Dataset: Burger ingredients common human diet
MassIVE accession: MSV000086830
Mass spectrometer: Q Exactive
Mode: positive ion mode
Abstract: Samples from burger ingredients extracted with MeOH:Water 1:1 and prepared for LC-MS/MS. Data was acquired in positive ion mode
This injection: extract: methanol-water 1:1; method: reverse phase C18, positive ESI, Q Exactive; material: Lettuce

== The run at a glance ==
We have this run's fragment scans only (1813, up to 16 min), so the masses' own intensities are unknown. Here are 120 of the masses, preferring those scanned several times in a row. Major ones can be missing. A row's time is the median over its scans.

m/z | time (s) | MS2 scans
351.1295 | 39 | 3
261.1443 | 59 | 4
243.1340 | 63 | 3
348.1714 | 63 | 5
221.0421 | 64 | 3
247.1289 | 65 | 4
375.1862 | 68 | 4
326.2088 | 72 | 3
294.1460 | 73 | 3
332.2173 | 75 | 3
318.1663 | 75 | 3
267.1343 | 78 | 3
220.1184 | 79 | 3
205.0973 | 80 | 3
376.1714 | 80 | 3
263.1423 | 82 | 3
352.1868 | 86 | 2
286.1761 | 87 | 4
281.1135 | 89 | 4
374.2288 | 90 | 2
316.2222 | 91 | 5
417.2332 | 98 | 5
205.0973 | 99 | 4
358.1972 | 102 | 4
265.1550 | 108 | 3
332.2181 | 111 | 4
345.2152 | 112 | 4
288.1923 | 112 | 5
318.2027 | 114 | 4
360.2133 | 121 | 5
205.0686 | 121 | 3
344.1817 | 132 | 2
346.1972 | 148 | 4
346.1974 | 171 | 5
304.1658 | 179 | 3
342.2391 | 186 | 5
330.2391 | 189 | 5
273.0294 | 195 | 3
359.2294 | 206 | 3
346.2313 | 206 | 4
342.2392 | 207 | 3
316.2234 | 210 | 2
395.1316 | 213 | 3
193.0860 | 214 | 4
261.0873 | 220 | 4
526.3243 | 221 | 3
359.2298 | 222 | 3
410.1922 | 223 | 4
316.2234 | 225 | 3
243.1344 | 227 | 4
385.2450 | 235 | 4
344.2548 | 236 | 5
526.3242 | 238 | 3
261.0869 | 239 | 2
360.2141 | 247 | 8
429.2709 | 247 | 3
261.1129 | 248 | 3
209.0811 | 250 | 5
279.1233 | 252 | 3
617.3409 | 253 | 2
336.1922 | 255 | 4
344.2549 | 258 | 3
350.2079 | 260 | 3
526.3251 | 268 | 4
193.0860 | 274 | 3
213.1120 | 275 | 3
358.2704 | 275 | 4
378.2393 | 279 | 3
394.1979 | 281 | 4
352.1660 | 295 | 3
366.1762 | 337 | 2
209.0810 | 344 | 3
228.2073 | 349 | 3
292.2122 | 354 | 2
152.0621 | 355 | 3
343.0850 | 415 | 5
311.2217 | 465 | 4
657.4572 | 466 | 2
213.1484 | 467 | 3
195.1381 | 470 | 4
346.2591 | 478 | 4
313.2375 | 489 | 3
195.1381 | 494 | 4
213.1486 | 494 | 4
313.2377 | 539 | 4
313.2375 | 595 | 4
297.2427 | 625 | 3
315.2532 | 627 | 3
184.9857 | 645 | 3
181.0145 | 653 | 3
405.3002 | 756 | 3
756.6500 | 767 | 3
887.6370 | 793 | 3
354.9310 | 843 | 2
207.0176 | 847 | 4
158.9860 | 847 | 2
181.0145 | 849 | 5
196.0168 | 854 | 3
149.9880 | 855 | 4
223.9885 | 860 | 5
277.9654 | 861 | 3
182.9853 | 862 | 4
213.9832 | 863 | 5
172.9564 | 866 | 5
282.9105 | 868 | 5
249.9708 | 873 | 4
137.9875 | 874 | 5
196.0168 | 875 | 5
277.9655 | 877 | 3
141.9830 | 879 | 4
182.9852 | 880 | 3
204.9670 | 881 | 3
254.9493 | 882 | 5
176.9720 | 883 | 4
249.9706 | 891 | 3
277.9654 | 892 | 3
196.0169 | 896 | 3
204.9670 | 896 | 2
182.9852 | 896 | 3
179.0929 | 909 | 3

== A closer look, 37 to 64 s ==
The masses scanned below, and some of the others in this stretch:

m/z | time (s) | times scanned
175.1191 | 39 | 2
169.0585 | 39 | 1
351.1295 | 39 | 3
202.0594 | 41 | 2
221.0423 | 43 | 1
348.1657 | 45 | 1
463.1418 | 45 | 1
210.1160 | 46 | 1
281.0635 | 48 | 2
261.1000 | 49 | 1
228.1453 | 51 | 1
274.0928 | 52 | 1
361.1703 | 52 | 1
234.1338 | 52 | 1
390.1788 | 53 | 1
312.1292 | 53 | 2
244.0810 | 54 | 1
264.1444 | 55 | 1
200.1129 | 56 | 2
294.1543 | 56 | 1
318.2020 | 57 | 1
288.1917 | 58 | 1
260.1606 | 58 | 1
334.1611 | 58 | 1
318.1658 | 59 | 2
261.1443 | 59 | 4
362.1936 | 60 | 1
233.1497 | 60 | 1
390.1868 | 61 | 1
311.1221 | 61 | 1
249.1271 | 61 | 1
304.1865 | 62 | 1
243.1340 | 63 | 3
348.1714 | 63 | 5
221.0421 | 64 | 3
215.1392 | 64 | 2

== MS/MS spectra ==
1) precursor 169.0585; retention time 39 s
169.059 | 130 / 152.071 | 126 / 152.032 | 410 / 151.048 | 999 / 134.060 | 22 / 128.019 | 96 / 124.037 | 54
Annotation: [M+Na]+ of C5H10N2O3: Glutamine, NC(=O)CCC(N)C(=O)O.
Structure candidates for C5H10N2O3 [M+Na]+, most likely first:
Glutamine, NC(=O)CCC(N)C(=O)O (0.92)
something else (0.08)

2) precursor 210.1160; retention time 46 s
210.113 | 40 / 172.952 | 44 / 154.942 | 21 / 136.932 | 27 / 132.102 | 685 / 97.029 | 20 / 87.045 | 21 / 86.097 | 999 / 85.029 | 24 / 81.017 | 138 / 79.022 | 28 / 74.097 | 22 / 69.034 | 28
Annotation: Formula C8H19NO3S ([M+H]+), rings plus double bonds: 0. No structure assigned.

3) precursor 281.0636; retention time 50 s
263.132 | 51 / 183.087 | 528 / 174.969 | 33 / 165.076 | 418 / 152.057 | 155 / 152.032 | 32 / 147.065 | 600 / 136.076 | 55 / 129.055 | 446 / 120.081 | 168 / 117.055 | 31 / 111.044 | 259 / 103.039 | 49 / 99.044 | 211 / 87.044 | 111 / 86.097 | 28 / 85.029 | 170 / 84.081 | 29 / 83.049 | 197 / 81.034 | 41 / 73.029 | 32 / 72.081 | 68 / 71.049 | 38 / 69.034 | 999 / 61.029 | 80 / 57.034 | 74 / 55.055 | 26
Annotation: Precursor ion composition C6H18O10P+; no structure assigned.

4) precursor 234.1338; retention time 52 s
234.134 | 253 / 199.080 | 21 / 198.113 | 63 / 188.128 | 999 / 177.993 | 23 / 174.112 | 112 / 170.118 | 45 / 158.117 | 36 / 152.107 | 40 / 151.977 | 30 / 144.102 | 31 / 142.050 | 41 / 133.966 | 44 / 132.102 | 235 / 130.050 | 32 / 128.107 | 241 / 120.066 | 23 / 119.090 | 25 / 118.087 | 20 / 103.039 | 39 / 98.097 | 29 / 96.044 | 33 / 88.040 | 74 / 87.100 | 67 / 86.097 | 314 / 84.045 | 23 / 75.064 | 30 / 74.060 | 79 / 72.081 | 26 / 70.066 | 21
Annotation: Likely formula C10H19NO5 ([M+H]+, ion C10H20NO5+).
Structure candidates for C10H19NO5 [M+H]+, most likely first:
CC(C)CC(NCC(O)CC(=O)O)C(=O)O (in silico) (0.16)
CC(C)CC(NCCC(O)C(=O)O)C(=O)O (0.11)
something else (0.73)

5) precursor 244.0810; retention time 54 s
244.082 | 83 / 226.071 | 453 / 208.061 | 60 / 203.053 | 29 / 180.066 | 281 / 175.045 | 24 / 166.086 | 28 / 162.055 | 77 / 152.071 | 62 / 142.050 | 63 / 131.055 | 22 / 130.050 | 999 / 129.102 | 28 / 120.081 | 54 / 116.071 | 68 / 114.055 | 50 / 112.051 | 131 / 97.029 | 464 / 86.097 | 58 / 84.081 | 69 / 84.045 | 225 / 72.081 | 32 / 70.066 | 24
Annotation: Likely formula C10H13NO6 ([M+H]+, ion C10H14NO6+).

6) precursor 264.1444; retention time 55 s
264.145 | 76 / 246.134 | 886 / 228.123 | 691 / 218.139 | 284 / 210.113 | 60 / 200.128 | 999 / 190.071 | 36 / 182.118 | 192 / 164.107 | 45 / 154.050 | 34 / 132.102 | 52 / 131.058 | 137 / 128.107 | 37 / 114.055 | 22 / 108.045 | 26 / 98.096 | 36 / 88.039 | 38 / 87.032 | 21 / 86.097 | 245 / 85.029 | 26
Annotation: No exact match. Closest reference: a known compound, CC(C)CC(NC(C=O)C(O)C(O)C(O)CO)C(=O)O ([M+H]+ 294.1547), shifted by -30.0106 (-CH2O). (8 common, 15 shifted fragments) Ion C11H22NO6+, neutral C11H21NO6. The link is tentative.

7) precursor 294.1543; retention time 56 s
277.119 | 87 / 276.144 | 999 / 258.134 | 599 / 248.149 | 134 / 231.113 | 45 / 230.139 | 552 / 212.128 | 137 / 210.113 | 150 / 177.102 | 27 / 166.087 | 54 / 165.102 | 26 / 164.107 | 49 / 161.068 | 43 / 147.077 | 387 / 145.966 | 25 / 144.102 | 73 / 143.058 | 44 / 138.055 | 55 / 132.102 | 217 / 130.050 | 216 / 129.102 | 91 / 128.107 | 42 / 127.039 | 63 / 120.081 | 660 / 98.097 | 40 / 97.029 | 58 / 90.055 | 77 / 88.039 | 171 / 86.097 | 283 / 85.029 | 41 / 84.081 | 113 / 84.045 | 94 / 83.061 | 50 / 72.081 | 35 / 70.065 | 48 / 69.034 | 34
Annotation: Likely formula C12H23NO7 ([M+H]+, ion C12H24NO7+).
Structure candidates for C12H23NO7 [M+H]+, most likely first:
CC(C)CC(NC(C=O)C(O)C(O)C(O)CO)C(=O)O (0.07)
CC(C)CC(NCC(=O)C(O)C(O)C(O)CO)C(=O)O (0.06)
something else (0.87)

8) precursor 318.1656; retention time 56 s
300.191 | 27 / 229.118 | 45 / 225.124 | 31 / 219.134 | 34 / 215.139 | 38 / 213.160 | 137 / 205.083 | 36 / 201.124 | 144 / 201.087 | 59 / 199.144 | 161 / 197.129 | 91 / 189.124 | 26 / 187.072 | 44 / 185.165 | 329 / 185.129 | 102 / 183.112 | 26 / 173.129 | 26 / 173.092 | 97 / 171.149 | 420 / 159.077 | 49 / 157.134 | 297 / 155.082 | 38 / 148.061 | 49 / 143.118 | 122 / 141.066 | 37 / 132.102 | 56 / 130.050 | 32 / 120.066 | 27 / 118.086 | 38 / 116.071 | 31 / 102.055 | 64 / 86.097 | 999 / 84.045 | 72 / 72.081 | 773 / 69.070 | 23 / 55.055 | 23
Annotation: Likely formula C13H23N3O6 ([M+H]+, ion C13H24N3O6+).
Structure candidates for C13H23N3O6 [M+H]+, most likely first:
Ala-Val-Glu, CC(N)C(=O)NC(C(=O)NC(CCC(=O)O)C(=O)O)C(C)C (0.09)
Val-Ala-Glu, CC(NC(=O)C(N)C(C)C)C(=O)NC(CCC(=O)O)C(=O)O (0.07)
Gly-Ile-Glu, CCC(C)C(NC(=O)CN)C(=O)NC(CCC(=O)O)C(=O)O (0.03)
something else (0.81)

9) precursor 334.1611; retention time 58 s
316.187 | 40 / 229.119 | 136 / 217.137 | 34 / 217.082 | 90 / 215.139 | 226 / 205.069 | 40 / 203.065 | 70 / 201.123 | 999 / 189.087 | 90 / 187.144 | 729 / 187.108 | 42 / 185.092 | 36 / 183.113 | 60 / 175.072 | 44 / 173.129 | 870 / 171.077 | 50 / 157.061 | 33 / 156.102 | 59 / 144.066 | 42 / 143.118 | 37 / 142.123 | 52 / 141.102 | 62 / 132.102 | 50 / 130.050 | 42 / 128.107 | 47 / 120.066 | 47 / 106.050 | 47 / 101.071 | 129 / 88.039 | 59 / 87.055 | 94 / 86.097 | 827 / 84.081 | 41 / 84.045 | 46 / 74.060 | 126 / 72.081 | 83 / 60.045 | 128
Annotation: Likely formula C13H23N3O7 ([M+H]+, ion C13H24N3O7+).
Structure candidates for C13H23N3O7 [M+H]+, most likely first:
Ser-Leu-Asp, CC(C)CC(NC(=O)C(N)CO)C(=O)NC(CC(=O)O)C(=O)O (0.11)
Ser-Ile-Asp, CCC(C)C(NC(=O)C(N)CO)C(=O)NC(CC(=O)O)C(=O)O (0.03)
something else (0.86)

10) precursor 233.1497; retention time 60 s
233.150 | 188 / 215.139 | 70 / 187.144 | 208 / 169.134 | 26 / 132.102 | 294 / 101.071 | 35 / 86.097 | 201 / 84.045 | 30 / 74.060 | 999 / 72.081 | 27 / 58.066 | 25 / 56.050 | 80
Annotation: Precursor loses CH2O2 to 187.144. Likely formula C10H20N2O4 ([M+H]+, ion C10H21N2O4+).

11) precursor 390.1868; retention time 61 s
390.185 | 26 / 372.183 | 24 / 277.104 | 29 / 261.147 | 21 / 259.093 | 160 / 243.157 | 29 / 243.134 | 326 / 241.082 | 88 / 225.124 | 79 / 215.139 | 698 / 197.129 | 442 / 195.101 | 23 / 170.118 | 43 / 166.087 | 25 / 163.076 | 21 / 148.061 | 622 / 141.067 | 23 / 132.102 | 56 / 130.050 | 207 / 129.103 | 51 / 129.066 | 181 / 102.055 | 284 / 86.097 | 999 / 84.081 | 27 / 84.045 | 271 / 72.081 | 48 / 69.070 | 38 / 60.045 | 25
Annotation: [M+H]+ of C16H27N3O8; a weak lead is Glu-Leu-Glu, CC(C)CC(NC(=O)C(N)CCC(=O)O)C(=O)NC(CCC(=O)O)C(=O)O or something close to it.

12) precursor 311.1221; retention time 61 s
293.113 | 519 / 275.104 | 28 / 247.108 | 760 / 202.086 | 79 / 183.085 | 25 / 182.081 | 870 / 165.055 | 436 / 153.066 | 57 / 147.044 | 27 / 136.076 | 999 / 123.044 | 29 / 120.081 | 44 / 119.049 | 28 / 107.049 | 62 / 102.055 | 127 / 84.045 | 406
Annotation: Precursor loses H2O to 293.113. By mass alone: 153.066 C7H9N2O2+, 136.076 C8H10NO+, 107.049 C7H7O+, 102.055 C4H8NO2+, 84.045 C4H6NO+. Commonly read as 136.076 (tyrosine immonium), 84.045 (glutamate or glutamine fragment), though other structures fit.

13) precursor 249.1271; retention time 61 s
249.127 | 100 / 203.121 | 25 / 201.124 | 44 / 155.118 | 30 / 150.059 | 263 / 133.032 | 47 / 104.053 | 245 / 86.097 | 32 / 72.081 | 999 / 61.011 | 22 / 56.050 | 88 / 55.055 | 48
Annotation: Level 2: C10H20N2O3S | [M+H]+ | CSCCC(NC(=O)C(N)C(C)C)C(=O)O

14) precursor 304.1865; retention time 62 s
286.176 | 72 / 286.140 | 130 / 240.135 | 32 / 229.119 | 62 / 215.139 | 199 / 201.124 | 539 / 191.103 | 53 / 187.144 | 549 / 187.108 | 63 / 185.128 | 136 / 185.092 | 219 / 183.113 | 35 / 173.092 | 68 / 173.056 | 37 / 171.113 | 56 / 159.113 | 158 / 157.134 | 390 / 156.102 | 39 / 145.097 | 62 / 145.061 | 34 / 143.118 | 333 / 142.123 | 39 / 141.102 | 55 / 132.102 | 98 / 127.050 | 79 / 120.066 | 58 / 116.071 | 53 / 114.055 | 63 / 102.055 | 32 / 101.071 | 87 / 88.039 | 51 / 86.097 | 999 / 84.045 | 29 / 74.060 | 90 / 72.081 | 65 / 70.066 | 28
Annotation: Likely formula C13H25N3O5 ([M+H]+, ion C13H26N3O5+).

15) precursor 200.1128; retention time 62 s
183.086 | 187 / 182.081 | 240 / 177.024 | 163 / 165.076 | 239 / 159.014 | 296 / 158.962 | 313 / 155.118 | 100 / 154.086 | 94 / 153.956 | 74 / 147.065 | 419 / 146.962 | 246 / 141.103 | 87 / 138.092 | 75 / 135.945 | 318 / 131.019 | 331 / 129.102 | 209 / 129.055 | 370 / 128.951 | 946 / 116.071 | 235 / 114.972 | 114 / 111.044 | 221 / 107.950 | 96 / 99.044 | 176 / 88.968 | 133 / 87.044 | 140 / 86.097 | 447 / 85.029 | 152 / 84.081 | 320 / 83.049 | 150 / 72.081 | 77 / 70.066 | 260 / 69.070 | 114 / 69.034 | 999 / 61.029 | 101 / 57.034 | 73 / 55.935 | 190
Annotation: Composition C6H18NO6+; not identified further.

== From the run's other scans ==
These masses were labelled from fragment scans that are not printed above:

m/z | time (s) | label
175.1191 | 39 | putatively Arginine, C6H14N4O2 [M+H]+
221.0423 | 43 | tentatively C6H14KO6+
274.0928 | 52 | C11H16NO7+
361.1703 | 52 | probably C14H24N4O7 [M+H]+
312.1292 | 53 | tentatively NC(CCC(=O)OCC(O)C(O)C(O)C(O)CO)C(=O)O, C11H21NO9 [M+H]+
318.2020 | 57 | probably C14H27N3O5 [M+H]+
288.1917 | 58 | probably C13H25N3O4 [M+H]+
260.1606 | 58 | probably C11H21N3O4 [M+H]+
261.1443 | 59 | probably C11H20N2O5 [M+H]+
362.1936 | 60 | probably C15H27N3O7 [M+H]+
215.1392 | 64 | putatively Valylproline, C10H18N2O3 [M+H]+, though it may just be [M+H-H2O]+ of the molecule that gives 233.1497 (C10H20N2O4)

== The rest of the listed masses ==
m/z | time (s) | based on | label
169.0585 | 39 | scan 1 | Glutamine, C5H10N2O3 [M+Na]+
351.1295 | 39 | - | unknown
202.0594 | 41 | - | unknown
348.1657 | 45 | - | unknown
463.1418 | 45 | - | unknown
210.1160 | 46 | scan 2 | probably C8H19NO3S [M+H]+
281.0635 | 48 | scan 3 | C6H18O10P+
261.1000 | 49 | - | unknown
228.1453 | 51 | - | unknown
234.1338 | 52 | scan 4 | probably C10H19NO5 [M+H]+
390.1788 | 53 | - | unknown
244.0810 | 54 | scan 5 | probably C10H13NO6 [M+H]+
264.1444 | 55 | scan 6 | probably C11H21NO6 [M+H]+
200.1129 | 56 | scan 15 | C6H18NO6+
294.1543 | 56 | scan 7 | probably C12H23NO7 [M+H]+
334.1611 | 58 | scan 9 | probably C13H23N3O7 [M+H]+
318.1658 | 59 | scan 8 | probably C13H23N3O6 [M+H]+
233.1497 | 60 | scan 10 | probably C10H20N2O4 [M+H]+
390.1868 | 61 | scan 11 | tentatively Glu-Leu-Glu or an isomer, C16H27N3O8 [M+H]+
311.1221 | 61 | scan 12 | unknown
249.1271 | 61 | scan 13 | putatively CSCCC(NC(=O)C(N)C(C)C)C(=O)O, C10H20N2O3S [M+H]+
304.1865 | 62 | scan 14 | probably C13H25N3O5 [M+H]+
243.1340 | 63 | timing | probably [M+H-H2O]+ of the molecule that gives 261.1443 (C11H20N2O5)
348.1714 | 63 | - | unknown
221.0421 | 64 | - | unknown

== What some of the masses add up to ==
- At 59 s, 2 masses probably come from one molecule, C11H20N2O5: 261.1443 [M+H]+ and 243.1340 [M+H-H2O]+.